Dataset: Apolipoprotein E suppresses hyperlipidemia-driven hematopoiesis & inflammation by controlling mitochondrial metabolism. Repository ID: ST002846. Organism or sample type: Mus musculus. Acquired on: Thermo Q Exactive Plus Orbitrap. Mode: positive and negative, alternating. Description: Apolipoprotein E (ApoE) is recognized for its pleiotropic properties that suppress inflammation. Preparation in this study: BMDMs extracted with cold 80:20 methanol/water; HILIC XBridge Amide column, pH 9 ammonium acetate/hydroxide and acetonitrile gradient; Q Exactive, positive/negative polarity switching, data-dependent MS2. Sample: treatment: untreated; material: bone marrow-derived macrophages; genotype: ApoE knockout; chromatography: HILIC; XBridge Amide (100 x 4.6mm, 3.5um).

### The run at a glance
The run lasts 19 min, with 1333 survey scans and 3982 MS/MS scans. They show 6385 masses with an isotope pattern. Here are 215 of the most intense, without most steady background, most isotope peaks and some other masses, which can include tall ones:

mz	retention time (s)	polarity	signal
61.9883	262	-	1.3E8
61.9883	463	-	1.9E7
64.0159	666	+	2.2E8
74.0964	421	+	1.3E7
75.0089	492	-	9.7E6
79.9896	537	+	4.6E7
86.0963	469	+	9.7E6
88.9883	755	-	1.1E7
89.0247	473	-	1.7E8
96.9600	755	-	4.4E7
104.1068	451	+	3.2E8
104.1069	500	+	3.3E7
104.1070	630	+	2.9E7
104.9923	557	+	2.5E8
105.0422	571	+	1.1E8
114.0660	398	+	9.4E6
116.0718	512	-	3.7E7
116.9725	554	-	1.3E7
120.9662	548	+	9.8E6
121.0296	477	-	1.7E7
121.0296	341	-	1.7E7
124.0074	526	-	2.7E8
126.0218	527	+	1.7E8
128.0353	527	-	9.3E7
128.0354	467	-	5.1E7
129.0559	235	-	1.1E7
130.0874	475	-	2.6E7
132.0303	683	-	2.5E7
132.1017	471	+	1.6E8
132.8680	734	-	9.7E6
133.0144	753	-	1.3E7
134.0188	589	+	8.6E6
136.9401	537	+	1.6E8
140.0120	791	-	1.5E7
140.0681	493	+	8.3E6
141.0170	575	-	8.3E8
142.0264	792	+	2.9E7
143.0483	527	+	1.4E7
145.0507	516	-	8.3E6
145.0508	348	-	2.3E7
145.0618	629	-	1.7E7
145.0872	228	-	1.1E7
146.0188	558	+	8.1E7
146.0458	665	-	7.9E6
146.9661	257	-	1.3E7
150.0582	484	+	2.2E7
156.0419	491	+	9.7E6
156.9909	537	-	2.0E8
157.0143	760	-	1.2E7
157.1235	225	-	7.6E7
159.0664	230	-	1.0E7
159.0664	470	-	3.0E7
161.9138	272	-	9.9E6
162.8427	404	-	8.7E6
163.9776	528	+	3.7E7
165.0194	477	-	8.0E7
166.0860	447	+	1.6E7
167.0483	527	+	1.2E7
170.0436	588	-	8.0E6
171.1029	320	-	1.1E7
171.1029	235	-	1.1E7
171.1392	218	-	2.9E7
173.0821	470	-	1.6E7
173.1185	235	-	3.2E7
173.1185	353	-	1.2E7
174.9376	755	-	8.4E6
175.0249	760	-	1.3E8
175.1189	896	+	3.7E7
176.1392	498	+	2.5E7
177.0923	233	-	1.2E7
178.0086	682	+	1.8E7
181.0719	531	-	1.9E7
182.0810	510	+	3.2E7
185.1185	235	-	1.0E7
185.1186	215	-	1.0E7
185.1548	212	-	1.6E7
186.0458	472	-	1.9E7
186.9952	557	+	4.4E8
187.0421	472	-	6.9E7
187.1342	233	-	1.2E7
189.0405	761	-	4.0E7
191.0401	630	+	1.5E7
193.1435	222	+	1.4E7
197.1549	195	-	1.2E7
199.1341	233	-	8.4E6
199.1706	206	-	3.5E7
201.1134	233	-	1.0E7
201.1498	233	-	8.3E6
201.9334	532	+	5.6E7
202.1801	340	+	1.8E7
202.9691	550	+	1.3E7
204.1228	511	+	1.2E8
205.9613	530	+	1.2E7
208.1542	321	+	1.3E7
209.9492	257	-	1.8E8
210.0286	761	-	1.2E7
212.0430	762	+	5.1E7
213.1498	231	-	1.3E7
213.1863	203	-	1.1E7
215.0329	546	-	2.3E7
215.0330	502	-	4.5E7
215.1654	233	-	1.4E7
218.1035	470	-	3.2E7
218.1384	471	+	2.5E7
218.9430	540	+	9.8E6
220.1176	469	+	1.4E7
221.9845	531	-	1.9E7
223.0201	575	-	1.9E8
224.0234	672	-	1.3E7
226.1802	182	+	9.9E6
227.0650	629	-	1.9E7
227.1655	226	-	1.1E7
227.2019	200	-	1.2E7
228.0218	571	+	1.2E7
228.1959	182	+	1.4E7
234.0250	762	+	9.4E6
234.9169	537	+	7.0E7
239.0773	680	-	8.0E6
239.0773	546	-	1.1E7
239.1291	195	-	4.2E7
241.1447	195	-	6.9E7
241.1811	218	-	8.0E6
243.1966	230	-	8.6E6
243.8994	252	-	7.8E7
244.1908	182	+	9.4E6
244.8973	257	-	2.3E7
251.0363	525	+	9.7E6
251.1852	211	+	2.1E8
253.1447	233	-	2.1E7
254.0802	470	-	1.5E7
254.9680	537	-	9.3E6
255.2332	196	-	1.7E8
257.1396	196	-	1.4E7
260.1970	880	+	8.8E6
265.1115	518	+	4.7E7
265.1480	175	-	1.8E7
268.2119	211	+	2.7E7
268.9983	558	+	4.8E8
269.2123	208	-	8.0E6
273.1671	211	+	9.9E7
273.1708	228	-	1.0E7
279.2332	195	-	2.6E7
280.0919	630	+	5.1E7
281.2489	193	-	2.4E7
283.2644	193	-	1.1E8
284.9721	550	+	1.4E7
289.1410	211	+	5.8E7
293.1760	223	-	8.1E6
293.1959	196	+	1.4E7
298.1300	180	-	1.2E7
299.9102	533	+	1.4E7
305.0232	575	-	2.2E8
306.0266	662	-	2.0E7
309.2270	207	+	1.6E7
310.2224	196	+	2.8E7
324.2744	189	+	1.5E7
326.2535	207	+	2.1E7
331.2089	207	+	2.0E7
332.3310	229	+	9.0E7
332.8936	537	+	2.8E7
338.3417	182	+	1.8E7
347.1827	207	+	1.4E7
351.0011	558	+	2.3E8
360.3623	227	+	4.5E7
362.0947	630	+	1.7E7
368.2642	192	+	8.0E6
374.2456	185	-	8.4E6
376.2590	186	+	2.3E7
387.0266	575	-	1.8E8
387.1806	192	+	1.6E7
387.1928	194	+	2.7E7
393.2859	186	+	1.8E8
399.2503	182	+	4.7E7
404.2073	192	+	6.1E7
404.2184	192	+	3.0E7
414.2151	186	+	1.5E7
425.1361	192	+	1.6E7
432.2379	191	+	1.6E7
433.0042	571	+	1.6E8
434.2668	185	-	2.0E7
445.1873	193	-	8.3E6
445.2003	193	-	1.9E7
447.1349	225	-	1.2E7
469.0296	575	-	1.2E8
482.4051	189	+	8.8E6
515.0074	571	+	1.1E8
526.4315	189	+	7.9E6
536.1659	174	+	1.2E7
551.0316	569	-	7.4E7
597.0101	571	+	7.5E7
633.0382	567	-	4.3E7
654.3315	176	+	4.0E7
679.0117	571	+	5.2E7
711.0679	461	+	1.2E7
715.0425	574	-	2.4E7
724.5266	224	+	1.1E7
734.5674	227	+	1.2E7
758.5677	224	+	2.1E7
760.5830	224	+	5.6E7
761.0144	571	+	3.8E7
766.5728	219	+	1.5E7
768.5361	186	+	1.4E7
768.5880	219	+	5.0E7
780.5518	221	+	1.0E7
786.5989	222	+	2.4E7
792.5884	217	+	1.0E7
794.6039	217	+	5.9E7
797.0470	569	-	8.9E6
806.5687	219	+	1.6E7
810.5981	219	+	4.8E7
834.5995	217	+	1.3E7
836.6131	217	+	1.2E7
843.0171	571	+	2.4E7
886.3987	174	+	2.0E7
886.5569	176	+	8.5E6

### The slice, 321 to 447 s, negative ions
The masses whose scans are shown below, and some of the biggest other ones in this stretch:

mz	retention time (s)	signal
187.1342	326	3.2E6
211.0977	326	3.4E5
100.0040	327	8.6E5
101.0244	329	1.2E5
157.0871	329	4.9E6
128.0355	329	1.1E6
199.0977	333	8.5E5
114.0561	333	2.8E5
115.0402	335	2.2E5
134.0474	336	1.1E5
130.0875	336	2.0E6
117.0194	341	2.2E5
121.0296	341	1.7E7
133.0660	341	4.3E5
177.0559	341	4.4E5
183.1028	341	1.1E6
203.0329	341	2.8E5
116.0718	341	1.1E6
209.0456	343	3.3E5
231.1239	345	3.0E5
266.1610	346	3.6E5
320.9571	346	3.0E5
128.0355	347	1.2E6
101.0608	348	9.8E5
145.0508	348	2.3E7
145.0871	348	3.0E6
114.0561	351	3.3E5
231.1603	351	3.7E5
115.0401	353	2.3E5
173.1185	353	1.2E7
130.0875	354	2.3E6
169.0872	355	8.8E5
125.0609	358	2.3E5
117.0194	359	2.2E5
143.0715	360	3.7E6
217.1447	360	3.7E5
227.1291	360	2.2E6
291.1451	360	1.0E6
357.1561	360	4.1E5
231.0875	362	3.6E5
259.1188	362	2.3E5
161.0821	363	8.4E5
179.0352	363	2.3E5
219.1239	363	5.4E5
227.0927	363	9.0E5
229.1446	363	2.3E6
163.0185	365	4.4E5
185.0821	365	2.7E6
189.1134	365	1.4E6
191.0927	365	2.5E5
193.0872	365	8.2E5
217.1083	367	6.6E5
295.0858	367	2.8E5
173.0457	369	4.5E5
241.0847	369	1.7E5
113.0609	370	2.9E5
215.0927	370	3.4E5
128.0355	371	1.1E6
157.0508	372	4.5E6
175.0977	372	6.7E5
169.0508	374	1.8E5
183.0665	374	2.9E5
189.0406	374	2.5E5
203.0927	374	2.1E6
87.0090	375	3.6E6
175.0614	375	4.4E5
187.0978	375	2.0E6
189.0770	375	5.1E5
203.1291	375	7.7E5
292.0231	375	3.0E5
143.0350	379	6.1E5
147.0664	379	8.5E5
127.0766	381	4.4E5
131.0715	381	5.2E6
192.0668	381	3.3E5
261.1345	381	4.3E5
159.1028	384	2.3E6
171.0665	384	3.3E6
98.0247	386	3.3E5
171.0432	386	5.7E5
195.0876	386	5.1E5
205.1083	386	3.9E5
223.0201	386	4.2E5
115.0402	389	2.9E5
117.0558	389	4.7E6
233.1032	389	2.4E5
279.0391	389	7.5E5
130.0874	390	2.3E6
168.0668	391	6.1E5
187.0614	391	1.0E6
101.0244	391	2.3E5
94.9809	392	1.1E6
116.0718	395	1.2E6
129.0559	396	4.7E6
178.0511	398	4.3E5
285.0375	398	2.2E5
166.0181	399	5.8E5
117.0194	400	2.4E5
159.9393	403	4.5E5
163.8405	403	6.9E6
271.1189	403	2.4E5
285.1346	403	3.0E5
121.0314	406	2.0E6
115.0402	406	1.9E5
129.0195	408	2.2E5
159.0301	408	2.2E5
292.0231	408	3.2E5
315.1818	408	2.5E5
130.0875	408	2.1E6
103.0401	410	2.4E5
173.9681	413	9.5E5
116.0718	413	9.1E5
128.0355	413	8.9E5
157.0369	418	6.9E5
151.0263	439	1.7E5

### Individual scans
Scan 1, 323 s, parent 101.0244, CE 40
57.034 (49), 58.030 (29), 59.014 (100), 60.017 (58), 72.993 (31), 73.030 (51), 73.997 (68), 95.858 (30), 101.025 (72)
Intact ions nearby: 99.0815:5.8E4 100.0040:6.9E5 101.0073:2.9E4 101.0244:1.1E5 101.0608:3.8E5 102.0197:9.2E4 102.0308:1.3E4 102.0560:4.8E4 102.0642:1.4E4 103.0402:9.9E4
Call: Composition C4H5O3-; not identified further.
Peak formulas, by exact mass: 57.034 C3H5O- loss of CO2 | 59.014 C2H3O2- loss of C2H2O | 72.993 C2HO3- loss of C2H4 | 73.030 C3H5O2- loss of CO | 101.025 precursor

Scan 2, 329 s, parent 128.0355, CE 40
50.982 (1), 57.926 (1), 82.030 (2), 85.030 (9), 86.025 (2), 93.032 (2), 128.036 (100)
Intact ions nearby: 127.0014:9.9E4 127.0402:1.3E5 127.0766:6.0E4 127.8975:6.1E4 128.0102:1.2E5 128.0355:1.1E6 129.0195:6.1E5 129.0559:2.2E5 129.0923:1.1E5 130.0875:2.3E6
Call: Composition C5H6NO3-; not identified further.
Peak formulas, by exact mass: 82.030 C4H4NO- loss of CH2O2 | 85.030 C4H5O2- loss of HNCO | 86.025 C3H4NO2- loss of C2H2O | 128.036 precursor

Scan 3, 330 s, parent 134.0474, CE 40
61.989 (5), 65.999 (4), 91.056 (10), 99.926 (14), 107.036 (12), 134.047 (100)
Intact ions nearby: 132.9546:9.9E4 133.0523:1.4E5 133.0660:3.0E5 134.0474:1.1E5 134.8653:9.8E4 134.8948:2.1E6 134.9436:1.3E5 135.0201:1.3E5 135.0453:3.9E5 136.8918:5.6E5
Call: Composition C5H4N5-; not identified further.

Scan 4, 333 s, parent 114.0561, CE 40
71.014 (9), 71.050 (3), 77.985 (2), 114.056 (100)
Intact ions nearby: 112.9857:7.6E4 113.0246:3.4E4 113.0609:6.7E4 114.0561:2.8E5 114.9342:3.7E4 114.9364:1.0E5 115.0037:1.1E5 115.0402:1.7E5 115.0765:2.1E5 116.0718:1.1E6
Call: C5H8NO2-; most likely C5H9NO2 as [M-H]-. No structure assigned.
Peak formulas, by exact mass: 71.014 C3H3O2- loss of C2H5N | 71.050 C4H7O- loss of HNCO | 114.056 precursor

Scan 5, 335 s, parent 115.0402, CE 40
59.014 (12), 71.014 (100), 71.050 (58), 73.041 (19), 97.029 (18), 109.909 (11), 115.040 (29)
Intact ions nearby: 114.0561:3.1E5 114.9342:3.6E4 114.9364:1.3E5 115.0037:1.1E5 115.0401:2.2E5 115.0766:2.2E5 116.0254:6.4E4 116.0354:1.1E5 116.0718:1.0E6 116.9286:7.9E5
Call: Composition C5H7O3-; not identified further.
Peak formulas, by exact mass: 59.014 C2H3O2- loss of C3H4O | 71.014 C3H3O2- loss of C2H4O | 71.050 C4H7O- loss of CO2 | 97.029 C5H5O2- loss of H2O | 115.040 precursor

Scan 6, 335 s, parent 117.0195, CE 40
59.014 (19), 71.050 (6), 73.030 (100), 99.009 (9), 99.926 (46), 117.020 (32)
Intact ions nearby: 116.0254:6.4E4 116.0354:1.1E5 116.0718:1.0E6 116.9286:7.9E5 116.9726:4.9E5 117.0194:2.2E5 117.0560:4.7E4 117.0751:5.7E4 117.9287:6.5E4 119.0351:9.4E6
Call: Composition C4H5O4-; not identified further.
Peak formulas, by exact mass: 59.014 C2H3O2- loss of C2H2O2 | 73.030 C3H5O2- loss of CO2 | 99.009 C4H3O3- loss of H2O | 117.020 precursor

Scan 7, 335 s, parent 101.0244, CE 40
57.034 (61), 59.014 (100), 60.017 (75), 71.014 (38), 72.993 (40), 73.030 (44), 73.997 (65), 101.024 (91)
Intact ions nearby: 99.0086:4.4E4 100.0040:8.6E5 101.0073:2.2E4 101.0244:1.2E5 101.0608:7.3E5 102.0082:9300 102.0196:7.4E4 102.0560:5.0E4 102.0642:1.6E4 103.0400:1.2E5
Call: Composition C4H5O3-; not identified further.
Peak formulas, by exact mass: 57.034 C3H5O- loss of CO2 | 59.014 C2H3O2- loss of C2H2O | 71.014 C3H3O2- loss of CH2O | 72.993 C2HO3- loss of C2H4 | 73.030 C3H5O2- loss of CO | 101.024 precursor

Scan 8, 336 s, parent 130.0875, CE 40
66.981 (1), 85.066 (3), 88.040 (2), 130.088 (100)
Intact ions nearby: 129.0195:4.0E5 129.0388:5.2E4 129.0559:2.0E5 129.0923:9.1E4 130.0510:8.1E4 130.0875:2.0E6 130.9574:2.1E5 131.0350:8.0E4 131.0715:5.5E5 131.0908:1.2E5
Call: Composition C6H12NO2-; not identified further.
Peak formulas, by exact mass: 85.066 C5H9O- loss of CH3NO | 88.040 C3H6NO2- loss of C3H6 | 130.088 precursor

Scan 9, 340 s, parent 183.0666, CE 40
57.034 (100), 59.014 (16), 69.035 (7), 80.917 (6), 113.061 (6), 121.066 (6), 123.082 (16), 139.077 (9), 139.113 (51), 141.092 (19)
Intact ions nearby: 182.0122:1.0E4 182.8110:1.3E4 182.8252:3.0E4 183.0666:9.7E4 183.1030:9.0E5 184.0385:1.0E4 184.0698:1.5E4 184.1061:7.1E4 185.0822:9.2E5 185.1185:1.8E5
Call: Composition C9H11O4-; not identified further.
Peak formulas, by exact mass: 57.034 C3H5O- | 59.014 C2H3O2- | 69.035 C4H5O- | 113.061 C6H9O2- loss of C3H2O2 | 121.066 C8H9O- loss of CH2O3 | 139.077 C8H11O2- loss of CO2

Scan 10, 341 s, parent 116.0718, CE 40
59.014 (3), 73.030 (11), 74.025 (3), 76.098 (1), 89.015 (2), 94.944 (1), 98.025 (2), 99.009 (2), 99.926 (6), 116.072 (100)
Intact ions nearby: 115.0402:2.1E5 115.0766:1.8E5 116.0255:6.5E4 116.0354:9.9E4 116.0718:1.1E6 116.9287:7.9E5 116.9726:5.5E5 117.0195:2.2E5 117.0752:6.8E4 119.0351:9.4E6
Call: Composition C5H10NO2-; not identified further. Likely class: Carboxylic acids and derivatives.
Peak formulas, by exact mass: 59.014 C2H3O2- loss of C3H7N | 73.030 C3H5O2- loss of C2H5N | 74.025 C2H4NO2- loss of C3H6 | 116.072 precursor

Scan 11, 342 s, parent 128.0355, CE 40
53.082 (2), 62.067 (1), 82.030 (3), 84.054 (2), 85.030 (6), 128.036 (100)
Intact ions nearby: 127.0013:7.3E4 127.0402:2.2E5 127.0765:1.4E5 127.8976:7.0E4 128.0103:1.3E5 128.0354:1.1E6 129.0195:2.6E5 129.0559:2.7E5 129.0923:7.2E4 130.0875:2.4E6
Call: Composition C5H6NO3-; not identified further.
Peak formulas, by exact mass: 82.030 C4H4NO- loss of CH2O2 | 85.030 C4H5O2- loss of HNCO | 128.036 precursor

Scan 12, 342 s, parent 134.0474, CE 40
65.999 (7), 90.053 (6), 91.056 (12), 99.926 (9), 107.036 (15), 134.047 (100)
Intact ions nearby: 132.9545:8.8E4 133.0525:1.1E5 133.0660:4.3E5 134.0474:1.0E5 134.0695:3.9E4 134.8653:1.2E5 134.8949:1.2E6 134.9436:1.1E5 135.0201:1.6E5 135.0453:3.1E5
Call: Composition C5H4N5-; not identified further.

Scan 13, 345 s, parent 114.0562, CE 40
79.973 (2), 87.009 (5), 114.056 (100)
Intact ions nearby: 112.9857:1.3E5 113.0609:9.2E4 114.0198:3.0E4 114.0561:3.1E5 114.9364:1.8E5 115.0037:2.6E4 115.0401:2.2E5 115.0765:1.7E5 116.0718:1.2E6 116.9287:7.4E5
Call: Best ion formula, uncertain: C5H8NO2-. This scan alone may not settle the call.

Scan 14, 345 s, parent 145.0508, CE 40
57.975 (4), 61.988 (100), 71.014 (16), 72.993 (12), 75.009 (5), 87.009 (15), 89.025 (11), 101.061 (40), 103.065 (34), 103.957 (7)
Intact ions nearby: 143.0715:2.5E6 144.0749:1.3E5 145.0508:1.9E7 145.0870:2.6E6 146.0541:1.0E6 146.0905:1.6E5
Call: Composition C6H9O4-; not identified further. Much of the strong signal is not assigned to this ion.

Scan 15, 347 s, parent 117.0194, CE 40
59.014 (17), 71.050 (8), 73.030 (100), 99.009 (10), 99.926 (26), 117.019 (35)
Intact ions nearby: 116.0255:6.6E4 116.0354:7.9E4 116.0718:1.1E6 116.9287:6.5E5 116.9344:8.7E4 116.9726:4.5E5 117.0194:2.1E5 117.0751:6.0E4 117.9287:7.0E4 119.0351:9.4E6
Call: Composition C4H5O4-; not identified further.
Peak formulas, by exact mass: 59.014 C2H3O2- loss of C2H2O2 | 73.030 C3H5O2- loss of CO2 | 99.009 C4H3O3- loss of H2O | 117.019 precursor

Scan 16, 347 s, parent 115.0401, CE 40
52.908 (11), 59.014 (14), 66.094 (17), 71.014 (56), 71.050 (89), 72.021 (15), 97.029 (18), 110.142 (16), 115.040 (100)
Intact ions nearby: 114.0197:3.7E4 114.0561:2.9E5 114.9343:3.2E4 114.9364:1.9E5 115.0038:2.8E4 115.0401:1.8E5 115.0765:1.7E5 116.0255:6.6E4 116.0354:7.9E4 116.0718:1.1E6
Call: Composition C5H7O3-; not identified further.
Peak formulas, by exact mass: 59.014 C2H3O2- loss of C3H4O | 71.014 C3H3O2- loss of C2H4O | 71.050 C4H7O- loss of CO2 | 97.029 C5H5O2- loss of H2O | 115.040 precursor

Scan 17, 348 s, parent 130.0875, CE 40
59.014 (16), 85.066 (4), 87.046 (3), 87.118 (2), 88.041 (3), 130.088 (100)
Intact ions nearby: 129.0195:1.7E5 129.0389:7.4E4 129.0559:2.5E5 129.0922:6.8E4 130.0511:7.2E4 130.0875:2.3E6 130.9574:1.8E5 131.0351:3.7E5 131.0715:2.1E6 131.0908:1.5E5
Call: Composition C6H12NO2-; not identified further.
Peak formulas, by exact mass: 59.014 C2H3O2- loss of C4H9N | 85.066 C5H9O- loss of CH3NO | 87.046 C4H7O2- loss of C2H5N | 88.041 C3H6NO2- loss of C3H6 | 130.088 precursor

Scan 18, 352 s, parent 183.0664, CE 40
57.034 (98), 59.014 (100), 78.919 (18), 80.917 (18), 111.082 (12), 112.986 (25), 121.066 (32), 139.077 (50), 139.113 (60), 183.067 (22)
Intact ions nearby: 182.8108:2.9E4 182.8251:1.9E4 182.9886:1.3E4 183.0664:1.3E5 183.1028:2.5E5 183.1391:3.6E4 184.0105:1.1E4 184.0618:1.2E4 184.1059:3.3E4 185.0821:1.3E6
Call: Composition C9H11O4-; not identified further.
Peak formulas, by exact mass: 57.034 C3H5O- | 59.014 C2H3O2- | 111.082 C7H11O- loss of C2O3 | 121.066 C8H9O- loss of CH2O3 | 139.077 C8H11O2- loss of CO2 | 183.067 precursor

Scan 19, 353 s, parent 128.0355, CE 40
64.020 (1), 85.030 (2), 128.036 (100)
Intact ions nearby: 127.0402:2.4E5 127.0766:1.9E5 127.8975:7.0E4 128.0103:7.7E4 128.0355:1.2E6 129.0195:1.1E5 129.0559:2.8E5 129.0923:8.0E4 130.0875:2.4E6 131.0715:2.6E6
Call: Composition C5H6NO3-; not identified further. This scan alone may not settle the call.
Peak formulas, by exact mass: 64.020 C4H2N- loss of CH2O2 + H2O | 85.030 C4H5O2- loss of HNCO | 128.036 precursor

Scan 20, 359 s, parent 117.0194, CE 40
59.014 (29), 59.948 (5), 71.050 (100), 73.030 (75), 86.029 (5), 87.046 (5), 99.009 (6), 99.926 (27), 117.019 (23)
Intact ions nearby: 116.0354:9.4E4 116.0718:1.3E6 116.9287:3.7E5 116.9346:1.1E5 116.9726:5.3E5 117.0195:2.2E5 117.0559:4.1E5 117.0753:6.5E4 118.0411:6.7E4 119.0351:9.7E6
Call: Composition C4H5O4-; not identified further. The spectrum may be mixed.

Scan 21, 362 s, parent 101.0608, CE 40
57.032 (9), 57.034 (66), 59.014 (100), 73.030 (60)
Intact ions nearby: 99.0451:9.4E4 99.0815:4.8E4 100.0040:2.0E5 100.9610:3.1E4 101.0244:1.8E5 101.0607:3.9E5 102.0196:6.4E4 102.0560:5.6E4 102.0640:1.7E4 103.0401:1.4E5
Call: This mass peaks at the same time as that of scan 14, whose fragments include this mass, so it may be a piece broken off in the ion source. Without that clue: C5H9O2-; most likely C5H10O2 as [M-H]-. No structure assigned.
Chance of each structure for C5H10O2 [M-H]-: 10% 2-methylcyclobutane-1,1-diol, CC1CCC1(O)O | 4% Butyl formate, CCCCOC=O | 86% something else
Peak formulas, by exact mass: 57.034 C3H5O- loss of C2H4O | 59.014 C2H3O2- loss of C3H6 | 73.030 C3H5O2- loss of C2H4

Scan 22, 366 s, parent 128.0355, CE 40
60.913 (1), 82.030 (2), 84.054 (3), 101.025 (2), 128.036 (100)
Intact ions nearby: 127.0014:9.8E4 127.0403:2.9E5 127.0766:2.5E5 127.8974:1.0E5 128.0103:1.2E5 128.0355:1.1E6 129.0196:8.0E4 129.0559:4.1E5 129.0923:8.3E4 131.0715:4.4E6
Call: Composition C5H6NO3-; not identified further.

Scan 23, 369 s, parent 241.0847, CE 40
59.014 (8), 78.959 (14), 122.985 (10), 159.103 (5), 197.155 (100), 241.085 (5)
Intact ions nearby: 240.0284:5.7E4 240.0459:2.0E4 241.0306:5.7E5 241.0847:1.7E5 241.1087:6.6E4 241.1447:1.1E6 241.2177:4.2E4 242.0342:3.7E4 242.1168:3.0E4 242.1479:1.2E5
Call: Low-mass fragments fit 159.103 C8H15O3-, 59.014 C2H3O2-. No confident formula. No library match. The spectrum may be mixed.

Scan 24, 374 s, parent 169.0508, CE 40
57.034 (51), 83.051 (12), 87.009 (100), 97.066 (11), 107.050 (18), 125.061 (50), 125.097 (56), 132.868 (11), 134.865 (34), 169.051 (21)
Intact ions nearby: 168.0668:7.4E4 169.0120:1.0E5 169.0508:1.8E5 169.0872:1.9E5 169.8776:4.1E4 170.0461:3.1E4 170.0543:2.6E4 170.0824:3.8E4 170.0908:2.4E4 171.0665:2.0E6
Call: Composition C8H9O4-; not identified further.
Peak formulas, by exact mass: 57.034 C3H5O- | 83.051 C5H7O- loss of C3H2O3 | 87.009 C3H3O3- loss of C5H6O | 97.066 C6H9O- loss of C2O3 | 107.050 C7H7O- loss of CH2O3 | 125.061 C7H9O2- loss of CO2 | 169.051 precursor

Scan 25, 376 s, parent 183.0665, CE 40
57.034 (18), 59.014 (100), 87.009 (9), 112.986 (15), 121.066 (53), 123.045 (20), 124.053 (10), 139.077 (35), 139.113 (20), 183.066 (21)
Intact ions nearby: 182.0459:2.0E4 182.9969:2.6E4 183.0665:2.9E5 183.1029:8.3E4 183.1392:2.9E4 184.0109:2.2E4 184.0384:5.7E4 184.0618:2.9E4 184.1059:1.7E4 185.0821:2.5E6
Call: Composition C9H11O4-; not identified further.
Peak formulas, by exact mass: 57.034 C3H5O- | 59.014 C2H3O2- | 87.009 C3H3O3- loss of C6H8O | 121.066 C8H9O- loss of CH2O3 | 123.045 C7H7O2- loss of C2H4O2 | 124.053 C7H8O2-• | 139.077 C8H11O2- loss of CO2 | 183.066 precursor

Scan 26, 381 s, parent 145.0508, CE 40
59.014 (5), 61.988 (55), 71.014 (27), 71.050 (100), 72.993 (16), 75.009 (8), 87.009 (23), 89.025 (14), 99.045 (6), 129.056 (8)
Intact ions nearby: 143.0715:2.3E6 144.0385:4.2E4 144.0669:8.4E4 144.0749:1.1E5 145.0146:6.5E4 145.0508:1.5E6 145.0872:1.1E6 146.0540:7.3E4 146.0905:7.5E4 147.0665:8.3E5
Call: Composition C6H9O4-; not identified further.
Peak formulas, by exact mass: 59.014 C2H3O2- loss of C4H6O2 | 71.014 C3H3O2- loss of C3H6O2 | 71.050 C4H7O- loss of C2H2O3 | 72.993 C2HO3- loss of C4H8O | 75.009 C2H3O3- loss of C4H6O | 87.009 C3H3O3- loss of C3H6O | 89.025 C3H5O3- loss of C3H4O | 99.045 C5H7O2- loss of CH2O2

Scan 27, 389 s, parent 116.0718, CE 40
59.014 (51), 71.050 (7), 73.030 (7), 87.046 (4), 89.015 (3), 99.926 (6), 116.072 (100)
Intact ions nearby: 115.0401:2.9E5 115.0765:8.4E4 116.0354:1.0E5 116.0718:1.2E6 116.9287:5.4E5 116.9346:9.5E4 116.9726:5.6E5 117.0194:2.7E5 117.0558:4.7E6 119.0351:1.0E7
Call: Composition C5H10NO2-; not identified further. Likely class: Carboxylic acids and derivatives.
Peak formulas, by exact mass: 59.014 C2H3O2- loss of C3H7N | 71.050 C4H7O- loss of CH3NO | 73.030 C3H5O2- loss of C2H5N | 87.046 C4H7O2- loss of CH3N | 116.072 precursor

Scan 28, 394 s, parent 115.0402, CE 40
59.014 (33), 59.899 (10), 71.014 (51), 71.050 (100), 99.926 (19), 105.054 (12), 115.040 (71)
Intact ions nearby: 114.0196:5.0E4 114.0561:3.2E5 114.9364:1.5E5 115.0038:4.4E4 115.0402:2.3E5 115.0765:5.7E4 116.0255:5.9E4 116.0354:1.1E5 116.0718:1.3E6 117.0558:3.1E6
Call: Composition C5H7O3-; not identified further.
Peak formulas, by exact mass: 59.014 C2H3O2- loss of C3H4O | 71.014 C3H3O2- loss of C2H4O | 71.050 C4H7O- loss of CO2 | 115.040 precursor

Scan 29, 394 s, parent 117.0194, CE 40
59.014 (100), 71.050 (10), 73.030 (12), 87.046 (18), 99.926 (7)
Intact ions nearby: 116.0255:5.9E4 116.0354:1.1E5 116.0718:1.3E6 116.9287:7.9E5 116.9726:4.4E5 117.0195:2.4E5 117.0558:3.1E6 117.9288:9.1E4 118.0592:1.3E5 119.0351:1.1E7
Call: Composition C4H5O4-; not identified further.
Peak formulas, by exact mass: 59.014 C2H3O2- loss of C2H2O2 | 73.030 C3H5O2- loss of CO2

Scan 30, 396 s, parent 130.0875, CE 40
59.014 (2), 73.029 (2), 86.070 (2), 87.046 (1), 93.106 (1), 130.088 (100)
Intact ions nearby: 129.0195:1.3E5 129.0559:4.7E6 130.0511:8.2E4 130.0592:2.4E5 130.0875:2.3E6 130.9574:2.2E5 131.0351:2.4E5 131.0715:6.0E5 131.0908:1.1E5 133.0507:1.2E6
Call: Composition C6H12NO2-; not identified further.
Peak formulas, by exact mass: 59.014 C2H3O2- loss of C4H9N | 73.029 C3H5O2- loss of C3H7N | 87.046 C4H7O2- loss of C2H5N | 130.088 precursor

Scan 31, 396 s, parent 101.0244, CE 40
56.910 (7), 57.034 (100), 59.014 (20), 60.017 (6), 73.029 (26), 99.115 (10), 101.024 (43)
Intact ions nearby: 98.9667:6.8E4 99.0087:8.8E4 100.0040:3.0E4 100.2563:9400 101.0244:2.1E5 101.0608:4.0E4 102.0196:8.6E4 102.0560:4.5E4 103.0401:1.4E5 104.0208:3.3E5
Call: Composition C4H5O3-; not identified further.
Peak formulas, by exact mass: 57.034 C3H5O- loss of CO2 | 59.014 C2H3O2- loss of C2H2O | 73.029 C3H5O2- loss of CO | 101.024 precursor

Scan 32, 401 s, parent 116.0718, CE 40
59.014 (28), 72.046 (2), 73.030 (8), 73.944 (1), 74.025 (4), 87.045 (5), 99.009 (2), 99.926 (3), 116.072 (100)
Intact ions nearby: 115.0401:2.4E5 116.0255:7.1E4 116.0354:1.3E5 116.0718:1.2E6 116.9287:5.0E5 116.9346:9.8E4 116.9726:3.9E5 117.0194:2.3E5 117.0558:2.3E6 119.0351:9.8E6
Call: Composition C5H10NO2-; not identified further. Likely class: Carboxylic acids and derivatives.
Peak formulas, by exact mass: 59.014 C2H3O2- loss of C3H7N | 72.046 C3H6NO- loss of C2H4O | 73.030 C3H5O2- loss of C2H5N | 74.025 C2H4NO2- loss of C3H6 | 87.045 C4H7O2- loss of CH3N | 116.072 precursor

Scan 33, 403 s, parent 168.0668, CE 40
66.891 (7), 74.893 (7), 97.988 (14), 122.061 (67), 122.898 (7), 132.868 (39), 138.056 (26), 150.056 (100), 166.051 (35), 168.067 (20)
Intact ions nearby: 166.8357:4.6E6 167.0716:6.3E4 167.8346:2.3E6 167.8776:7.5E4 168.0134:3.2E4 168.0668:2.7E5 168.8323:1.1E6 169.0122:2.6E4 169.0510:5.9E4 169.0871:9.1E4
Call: Composition C8H10NO3-; not identified further. Likely class: Pyridines and derivatives.
Peak formulas, by exact mass: 97.988 C3NO3- loss of C5H10 | 122.061 C7H8NO- loss of CH2O2 | 138.056 C7H8NO2- loss of CH2O | 150.056 C8H8NO2- loss of H2O | 168.067 precursor

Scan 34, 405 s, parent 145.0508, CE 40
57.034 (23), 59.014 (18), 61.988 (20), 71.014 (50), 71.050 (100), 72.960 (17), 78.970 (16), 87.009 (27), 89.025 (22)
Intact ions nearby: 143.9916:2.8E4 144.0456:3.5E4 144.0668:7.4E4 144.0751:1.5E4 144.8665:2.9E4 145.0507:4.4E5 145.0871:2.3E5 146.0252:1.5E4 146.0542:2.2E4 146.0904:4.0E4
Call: Composition C6H9O4-; not identified further.
Peak formulas, by exact mass: 57.034 C3H5O- loss of C3H4O3 | 59.014 C2H3O2- loss of C4H6O2 | 71.014 C3H3O2- loss of C3H6O2 | 71.050 C4H7O- loss of C2H2O3 | 87.009 C3H3O3- loss of C3H6O | 89.025 C3H5O3- loss of C3H4O

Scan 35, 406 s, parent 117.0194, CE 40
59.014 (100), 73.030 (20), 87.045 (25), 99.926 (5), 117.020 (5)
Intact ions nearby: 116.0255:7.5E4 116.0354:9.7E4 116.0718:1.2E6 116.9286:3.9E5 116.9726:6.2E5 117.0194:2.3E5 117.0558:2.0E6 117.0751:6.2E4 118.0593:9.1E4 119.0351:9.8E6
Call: Composition C4H5O4-; not identified further.
Peak formulas, by exact mass: 59.014 C2H3O2- loss of C2H2O2 | 73.030 C3H5O2- loss of CO2 | 117.020 precursor

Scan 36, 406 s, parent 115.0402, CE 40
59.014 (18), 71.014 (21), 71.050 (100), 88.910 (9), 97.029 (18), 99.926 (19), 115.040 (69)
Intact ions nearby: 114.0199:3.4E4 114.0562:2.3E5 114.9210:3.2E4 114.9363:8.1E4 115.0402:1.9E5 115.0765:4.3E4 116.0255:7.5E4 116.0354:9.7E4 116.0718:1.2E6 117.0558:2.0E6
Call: Composition C5H7O3-; not identified further.
Peak formulas, by exact mass: 59.014 C2H3O2- loss of C3H4O | 71.014 C3H3O2- loss of C2H4O | 71.050 C4H7O- loss of CO2 | 97.029 C5H5O2- loss of H2O | 115.040 precursor

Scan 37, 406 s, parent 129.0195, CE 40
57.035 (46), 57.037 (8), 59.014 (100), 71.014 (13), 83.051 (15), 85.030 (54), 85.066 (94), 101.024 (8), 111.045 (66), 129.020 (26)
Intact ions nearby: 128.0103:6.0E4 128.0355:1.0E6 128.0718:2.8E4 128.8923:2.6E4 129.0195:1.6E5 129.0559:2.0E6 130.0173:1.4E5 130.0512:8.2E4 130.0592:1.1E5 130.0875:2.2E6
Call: C5H5O4-; most likely C5H6O4 as [M-H]-. No structure assigned.
Chance of each structure for C5H6O4 [M-H]-: 46% Itaconic acid, C=C(CC(=O)O)C(=O)O | 9% Acetylpyruvic acid, CC(=O)CC(=O)C(=O)O | 4% 3-hydroxy-3-methyloxolane-2,5-dione, CC1(O)CC(=O)OC1=O | 4% O=C1CCC(C(=O)O)O1 | 37% something else
Peak formulas, by exact mass: 57.035 C3H5O- loss of C2O3 | 59.014 C2H3O2- loss of C3H2O2 | 71.014 C3H3O2- loss of C2H2O2 | 85.030 C4H5O2- loss of CO2 | 101.024 C4H5O3- loss of CO | 129.020 precursor

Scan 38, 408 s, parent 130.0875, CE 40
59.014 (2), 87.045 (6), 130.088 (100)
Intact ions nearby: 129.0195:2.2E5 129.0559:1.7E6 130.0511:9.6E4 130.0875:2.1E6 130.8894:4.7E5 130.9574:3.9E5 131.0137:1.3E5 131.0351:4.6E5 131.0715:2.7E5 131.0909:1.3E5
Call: Composition C6H12NO2-; not identified further.
Peak formulas, by exact mass: 59.014 C2H3O2- loss of C4H9N | 87.045 C4H7O2- loss of C2H5N | 130.088 precursor

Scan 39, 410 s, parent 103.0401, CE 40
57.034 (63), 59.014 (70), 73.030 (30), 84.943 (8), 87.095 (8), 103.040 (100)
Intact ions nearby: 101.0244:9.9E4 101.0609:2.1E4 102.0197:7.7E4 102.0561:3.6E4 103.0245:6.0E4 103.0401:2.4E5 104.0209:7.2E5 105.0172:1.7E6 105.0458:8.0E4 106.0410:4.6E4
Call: Composition C4H7O3-; not identified further.
Peak formulas, by exact mass: 57.034 C3H5O- loss of CH2O2 | 59.014 C2H3O2- loss of C2H4O | 73.030 C3H5O2- loss of CH2O | 103.040 precursor

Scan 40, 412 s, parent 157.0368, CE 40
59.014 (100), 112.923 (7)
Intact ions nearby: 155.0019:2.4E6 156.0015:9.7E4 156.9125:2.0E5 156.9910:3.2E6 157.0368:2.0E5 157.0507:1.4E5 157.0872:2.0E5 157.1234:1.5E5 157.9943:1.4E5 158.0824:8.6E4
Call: C4H5N4O3-; most likely C4H6N4O3 as [M-H]-. No structure assigned.
Chance of each structure for C4H6N4O3 [M-H]-: 48% Allantoin, NC(=O)NC1N=C(O)N=C1O | 3% 6-amino-5-hydroxyimino-1,3-diazinane-2,4-dione, NC1NC(=O)NC(=O)C1=NO | 49% something else
Peak formulas, by exact mass: 59.014 C2H3O2- loss of C2H2N4O

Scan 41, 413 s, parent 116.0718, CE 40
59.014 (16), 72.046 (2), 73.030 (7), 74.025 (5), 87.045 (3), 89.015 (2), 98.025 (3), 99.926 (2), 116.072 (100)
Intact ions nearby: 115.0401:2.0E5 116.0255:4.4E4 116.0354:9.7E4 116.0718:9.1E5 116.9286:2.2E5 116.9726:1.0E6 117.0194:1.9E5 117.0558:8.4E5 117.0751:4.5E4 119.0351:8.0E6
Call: Composition C5H10NO2-; not identified further. Likely class: Carboxylic acids and derivatives.
Peak formulas, by exact mass: 59.014 C2H3O2- loss of C3H7N | 72.046 C3H6NO- loss of C2H4O | 73.030 C3H5O2- loss of C2H5N | 74.025 C2H4NO2- loss of C3H6 | 87.045 C4H7O2- loss of CH3N | 116.072 precursor

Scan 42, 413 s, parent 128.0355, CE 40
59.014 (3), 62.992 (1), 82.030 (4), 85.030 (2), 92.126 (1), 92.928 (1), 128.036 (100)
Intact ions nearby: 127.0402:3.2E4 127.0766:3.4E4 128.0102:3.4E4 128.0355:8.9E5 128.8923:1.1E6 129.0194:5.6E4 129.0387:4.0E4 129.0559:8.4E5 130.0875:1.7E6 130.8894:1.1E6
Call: Composition C5H6NO3-; not identified further.
Peak formulas, by exact mass: 59.014 C2H3O2- loss of C3H3NO | 82.030 C4H4NO- loss of CH2O2 | 85.030 C4H5O2- loss of HNCO | 128.036 precursor

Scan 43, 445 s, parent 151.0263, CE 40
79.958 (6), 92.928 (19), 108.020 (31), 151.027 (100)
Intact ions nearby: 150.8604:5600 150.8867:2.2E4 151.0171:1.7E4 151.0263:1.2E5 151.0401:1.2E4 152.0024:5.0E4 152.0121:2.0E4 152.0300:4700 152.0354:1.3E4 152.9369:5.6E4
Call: Composition C5H3N4O2-; not identified further.
Peak formulas, by exact mass: 108.020 C4H2N3O- loss of HNCO | 151.027 precursor

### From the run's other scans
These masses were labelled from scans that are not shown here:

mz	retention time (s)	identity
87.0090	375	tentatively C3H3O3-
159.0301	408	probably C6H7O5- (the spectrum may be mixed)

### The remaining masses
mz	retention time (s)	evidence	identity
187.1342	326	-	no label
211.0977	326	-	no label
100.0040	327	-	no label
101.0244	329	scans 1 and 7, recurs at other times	C4H5O3- (perhaps background, or a peak's tail)
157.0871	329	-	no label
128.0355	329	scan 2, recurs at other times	C5H6NO3- (perhaps background, or a peak's tail)
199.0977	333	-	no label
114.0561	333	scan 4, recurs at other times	probably C5H9NO2 [M-H]- (perhaps background, or a peak's tail)
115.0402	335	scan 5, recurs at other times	C5H7O3- (perhaps background, or a peak's tail)
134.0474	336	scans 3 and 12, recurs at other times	probably C5H4N5- (perhaps background, or a peak's tail)
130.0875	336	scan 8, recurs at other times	C6H12NO2- (perhaps background, or a peak's tail)
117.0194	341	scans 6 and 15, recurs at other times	C4H5O4- (perhaps background, or a peak's tail)
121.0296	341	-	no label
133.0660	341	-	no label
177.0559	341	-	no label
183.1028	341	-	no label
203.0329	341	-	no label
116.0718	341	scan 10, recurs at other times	C5H10NO2- (perhaps background, or a peak's tail)
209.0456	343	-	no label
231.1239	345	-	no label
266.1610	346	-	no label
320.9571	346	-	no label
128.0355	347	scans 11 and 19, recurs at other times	C5H6NO3- (perhaps background, or a peak's tail)
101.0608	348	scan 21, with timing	C5H9O2-, probably an in-source fragment of the molecule that gives 145.0508 (C6H9O4-)
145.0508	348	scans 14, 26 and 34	probably C6H9O4- (the spectrum may be mixed)
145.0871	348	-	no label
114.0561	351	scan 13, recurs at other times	tentatively C5H8NO2- (perhaps background, or a peak's tail)
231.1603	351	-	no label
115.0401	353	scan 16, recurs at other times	C5H7O3- (perhaps background, or a peak's tail)
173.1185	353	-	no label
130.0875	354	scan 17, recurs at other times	C6H12NO2- (perhaps background, or a peak's tail)
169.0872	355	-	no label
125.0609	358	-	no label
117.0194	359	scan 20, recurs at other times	probably C4H5O4- (the spectrum may be mixed) (perhaps background, or a peak's tail)
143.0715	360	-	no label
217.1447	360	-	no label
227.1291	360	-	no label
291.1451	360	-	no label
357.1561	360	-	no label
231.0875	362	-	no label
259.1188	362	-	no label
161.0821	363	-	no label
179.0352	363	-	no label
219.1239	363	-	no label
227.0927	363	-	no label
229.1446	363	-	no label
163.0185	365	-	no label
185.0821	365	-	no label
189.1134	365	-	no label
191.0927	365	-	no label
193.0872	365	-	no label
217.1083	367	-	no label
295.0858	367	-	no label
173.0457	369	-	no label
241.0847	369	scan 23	no label
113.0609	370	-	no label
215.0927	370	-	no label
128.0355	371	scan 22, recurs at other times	probably C5H6NO3- (perhaps background, or a peak's tail)
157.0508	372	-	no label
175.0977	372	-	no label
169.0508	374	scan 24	C8H9O4-
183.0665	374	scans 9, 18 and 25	C9H11O4-
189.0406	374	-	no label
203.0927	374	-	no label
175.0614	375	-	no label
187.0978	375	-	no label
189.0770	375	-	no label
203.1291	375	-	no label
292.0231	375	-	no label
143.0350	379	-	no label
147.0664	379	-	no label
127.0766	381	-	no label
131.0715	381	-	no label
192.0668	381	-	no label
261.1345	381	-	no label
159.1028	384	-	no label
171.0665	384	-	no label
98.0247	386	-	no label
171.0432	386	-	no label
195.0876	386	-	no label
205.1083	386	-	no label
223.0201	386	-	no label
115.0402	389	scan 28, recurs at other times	C5H7O3- (perhaps background, or a peak's tail)
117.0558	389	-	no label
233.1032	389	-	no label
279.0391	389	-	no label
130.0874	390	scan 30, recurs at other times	C6H12NO2- (perhaps background, or a peak's tail)
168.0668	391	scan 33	C8H10NO3-
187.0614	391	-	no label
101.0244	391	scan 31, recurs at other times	C4H5O3- (perhaps background, or a peak's tail)
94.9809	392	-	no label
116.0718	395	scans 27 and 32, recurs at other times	C5H10NO2- (perhaps background, or a peak's tail)
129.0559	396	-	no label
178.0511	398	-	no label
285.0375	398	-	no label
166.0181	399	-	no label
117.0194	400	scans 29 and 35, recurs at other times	C4H5O4- (perhaps background, or a peak's tail)
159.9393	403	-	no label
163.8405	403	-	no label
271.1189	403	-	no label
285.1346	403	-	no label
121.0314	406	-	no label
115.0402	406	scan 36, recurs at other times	C5H7O3- (perhaps background, or a peak's tail)
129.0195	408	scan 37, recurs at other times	probably C5H6O4 [M-H]- (perhaps background, or a peak's tail)
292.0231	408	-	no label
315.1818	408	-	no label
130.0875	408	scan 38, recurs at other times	C6H12NO2- (perhaps background, or a peak's tail)
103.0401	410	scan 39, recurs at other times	C4H7O3- (perhaps background, or a peak's tail)
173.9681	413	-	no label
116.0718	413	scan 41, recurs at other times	C5H10NO2- (perhaps background, or a peak's tail)
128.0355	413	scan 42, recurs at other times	C5H6NO3- (perhaps background, or a peak's tail)
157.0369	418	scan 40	probably C4H6N4O3 [M-H]-
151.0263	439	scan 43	C5H3N4O2-